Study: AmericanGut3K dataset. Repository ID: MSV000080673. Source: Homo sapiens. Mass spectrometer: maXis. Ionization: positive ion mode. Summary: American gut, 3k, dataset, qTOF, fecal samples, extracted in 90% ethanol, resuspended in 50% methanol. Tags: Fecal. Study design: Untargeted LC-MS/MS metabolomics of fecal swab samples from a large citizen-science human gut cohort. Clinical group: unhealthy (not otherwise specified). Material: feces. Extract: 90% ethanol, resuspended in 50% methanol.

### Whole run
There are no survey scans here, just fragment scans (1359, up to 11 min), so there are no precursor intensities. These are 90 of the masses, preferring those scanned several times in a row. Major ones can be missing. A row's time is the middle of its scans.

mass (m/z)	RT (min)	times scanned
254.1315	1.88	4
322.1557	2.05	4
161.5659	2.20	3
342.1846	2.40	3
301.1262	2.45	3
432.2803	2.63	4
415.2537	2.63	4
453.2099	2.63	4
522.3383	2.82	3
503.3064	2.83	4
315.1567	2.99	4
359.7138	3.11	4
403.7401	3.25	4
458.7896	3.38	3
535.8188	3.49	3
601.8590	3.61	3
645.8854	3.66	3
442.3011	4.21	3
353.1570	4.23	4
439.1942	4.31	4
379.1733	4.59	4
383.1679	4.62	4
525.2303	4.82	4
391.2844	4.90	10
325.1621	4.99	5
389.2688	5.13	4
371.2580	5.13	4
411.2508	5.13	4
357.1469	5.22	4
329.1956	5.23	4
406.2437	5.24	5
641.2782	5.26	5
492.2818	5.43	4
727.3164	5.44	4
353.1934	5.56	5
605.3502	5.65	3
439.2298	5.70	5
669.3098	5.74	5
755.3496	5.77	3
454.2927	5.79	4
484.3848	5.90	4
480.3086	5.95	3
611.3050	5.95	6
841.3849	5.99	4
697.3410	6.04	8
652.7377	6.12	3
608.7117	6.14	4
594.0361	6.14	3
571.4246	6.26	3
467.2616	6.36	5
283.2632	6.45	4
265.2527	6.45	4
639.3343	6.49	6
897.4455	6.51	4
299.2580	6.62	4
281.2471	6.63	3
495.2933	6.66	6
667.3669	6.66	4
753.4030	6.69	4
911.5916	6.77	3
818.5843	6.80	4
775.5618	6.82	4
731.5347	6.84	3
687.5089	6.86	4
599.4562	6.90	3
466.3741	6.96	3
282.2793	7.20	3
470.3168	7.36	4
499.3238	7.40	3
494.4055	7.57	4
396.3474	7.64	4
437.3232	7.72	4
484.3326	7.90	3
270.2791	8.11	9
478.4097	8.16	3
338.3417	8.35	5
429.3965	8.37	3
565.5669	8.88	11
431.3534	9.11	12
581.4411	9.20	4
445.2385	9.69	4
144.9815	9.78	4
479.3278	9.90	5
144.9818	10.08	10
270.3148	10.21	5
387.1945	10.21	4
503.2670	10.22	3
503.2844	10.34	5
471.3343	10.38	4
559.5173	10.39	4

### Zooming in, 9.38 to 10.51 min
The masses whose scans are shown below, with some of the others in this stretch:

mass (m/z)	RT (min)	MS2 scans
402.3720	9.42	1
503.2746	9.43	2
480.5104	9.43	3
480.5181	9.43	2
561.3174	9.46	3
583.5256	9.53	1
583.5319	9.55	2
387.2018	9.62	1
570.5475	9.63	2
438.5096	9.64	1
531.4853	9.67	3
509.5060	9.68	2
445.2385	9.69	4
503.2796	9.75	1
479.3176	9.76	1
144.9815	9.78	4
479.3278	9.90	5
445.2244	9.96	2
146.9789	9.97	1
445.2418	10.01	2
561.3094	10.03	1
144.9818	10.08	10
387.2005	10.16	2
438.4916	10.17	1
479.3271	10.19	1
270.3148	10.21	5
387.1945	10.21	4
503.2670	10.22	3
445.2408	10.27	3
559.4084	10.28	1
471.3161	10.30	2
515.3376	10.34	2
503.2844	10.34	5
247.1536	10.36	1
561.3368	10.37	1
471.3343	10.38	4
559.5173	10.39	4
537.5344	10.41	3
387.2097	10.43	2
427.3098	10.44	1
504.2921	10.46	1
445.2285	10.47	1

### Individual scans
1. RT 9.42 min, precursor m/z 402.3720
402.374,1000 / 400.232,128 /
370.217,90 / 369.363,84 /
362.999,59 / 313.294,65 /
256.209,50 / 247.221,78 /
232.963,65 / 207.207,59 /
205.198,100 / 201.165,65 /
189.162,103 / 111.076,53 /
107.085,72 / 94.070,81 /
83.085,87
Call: Composition C27H48NO+; not identified further. This scan alone may not settle the call.

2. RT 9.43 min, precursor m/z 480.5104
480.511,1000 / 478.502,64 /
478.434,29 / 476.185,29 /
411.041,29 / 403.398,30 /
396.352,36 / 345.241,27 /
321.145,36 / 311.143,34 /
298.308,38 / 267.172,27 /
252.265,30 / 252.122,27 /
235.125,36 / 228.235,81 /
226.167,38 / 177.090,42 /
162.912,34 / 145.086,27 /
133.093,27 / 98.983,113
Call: Ion formula probably C32H66NO+. This scan alone may not settle the call.

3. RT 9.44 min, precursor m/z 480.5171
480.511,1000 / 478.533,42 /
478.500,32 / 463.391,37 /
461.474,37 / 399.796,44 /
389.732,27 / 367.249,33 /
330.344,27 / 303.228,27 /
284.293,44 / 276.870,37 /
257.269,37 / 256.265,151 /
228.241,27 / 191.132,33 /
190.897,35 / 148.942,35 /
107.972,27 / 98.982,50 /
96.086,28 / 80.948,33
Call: Ion formula probably C32H66NO+. This scan alone may not settle the call.

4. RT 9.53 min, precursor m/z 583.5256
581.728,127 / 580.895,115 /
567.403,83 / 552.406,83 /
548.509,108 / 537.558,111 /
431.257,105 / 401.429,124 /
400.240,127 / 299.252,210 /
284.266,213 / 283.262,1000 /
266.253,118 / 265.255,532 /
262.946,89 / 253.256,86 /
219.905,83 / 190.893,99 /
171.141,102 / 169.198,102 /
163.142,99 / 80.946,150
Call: Composition C36H71O5+; not identified further. This scan alone may not settle the call.

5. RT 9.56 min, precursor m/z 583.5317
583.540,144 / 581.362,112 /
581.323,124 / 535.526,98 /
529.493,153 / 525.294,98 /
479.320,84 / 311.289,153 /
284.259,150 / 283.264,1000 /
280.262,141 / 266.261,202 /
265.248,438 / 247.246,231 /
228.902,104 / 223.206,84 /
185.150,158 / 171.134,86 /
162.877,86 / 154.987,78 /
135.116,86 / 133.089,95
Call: Composition C36H71O5+; not identified further. This scan alone may not settle the call.

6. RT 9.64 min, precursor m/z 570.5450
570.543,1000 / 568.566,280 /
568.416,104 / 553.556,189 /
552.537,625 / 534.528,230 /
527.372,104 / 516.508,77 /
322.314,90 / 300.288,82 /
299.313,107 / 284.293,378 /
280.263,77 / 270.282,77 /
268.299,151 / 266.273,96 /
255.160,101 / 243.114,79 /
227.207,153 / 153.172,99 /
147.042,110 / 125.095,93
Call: Ion formula probably C35H72NO4+.

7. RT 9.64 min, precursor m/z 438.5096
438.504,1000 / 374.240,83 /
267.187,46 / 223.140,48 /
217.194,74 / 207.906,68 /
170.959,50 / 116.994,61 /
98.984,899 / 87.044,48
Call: Likely inorganic or metal-containing ion.

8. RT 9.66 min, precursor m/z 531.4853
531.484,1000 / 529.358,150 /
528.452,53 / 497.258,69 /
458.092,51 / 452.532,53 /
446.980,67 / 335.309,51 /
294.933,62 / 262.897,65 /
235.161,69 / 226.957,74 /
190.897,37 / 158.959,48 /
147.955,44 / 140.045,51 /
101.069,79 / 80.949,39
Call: Ion formula probably C32H64N2NaO2+. This ion alone may not settle the call.

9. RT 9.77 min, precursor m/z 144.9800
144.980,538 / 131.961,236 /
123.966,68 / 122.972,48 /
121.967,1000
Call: Likely inorganic or metal-containing ion. This scan alone may not settle the call.

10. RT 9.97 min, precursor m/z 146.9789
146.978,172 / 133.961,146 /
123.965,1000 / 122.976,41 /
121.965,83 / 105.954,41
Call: Likely inorganic or metal-containing ion.

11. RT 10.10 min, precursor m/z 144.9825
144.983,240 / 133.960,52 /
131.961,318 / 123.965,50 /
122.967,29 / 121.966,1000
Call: Likely inorganic or metal-containing ion.

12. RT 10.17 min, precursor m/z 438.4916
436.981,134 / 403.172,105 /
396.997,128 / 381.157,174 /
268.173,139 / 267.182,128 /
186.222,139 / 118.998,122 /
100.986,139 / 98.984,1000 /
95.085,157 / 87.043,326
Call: Low-mass fragments fit 95.085 C7H11+, 87.043 C4H7O2+. No formula scored well. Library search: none.

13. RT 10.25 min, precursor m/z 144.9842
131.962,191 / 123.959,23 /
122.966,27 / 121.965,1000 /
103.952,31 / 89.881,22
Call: Likely inorganic or metal-containing ion.

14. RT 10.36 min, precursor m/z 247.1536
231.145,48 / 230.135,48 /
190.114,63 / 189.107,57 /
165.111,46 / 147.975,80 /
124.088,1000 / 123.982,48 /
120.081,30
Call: Ranked ion formulas (unconfirmed): C12H23O5+, score 0.35. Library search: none.

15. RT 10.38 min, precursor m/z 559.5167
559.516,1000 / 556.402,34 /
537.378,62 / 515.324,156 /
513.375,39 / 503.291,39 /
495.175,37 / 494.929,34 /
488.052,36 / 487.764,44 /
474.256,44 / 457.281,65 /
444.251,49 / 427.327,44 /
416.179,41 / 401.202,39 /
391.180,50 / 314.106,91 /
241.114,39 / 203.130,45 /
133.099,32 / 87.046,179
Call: Composition C34H68N2NaO2+; not identified further. This ion alone may not settle the call.

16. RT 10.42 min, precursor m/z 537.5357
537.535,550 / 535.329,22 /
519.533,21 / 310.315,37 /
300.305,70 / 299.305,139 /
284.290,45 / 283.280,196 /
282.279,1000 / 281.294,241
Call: [M+H]+ of C34H68N2O2; a weak lead is N-[2-(hexadecanoylamino)ethyl]hexadecanamide, CCCCCCCCCCCCCCCC(=O)NCCNC(=O)CCCCCCCCCCCCCCC or something close to it. This scan alone may not settle the call.
Annotated peaks:
  281.294 = C18H37N2+
  282.279 = C18H36NO+
  299.305 = C18H39N2O+
  537.535 = C34H69N2O2+ precursor

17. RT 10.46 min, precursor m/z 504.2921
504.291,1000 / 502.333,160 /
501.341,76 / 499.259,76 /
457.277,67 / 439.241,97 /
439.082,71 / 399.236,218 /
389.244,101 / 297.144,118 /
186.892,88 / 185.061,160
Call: Ion formula probably C26H43NNaO7+.

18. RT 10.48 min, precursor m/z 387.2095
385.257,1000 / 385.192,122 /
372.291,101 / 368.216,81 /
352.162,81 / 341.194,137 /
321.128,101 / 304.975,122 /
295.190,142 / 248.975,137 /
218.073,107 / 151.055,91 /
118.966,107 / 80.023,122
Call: Ion formula probably C22H31N2O2S+. This scan alone may not settle the call.

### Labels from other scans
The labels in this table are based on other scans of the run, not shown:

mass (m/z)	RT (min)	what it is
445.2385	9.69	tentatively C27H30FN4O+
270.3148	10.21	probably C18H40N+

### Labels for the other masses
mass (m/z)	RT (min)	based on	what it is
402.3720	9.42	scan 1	probably C27H48NO+
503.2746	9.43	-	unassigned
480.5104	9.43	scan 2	tentatively C32H66NO+
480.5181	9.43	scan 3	tentatively C32H66NO+
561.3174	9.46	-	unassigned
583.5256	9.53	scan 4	probably C36H71O5+
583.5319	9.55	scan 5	probably C36H71O5+
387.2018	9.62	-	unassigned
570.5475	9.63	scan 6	tentatively C35H72NO4+
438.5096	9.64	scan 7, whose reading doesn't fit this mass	unassigned
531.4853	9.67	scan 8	tentatively C32H64N2NaO2+
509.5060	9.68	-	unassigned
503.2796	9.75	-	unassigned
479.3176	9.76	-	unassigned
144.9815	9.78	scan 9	probably an inorganic or metal-containing ion
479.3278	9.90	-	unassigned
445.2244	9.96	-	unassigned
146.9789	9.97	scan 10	probably an inorganic or metal-containing ion
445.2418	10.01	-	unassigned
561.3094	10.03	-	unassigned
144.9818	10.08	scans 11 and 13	probably an inorganic or metal-containing ion
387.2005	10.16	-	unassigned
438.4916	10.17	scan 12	unassigned
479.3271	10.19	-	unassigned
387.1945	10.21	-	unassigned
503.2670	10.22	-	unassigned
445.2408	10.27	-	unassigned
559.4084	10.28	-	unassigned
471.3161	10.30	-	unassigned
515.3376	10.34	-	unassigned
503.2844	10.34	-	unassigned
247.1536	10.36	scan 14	unassigned
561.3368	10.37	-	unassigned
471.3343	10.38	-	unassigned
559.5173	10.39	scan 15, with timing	probably [M+Na]+ of the molecule that gives 537.5344 (tentatively N-[2-(hexadecanoylamino)ethyl]hexadecanamide or an isomer), usually a lab contaminant
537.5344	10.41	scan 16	tentatively N-[2-(hexadecanoylamino)ethyl]hexadecanamide or an isomer, C34H68N2O2 [M+H]+, usually a lab contaminant
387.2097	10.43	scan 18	tentatively C22H31N2O2S+
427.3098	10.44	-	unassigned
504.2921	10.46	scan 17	tentatively C26H43NNaO7+
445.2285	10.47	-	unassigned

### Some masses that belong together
- At 10.41 min, 2 masses probably come from one molecule, tentatively N-[2-(hexadecanoylamino)ethyl]hexadecanamide or an isomer (C34H68N2O2), usually a lab contaminant: 537.5344 [M+H]+ and 559.5173 [M+Na]+.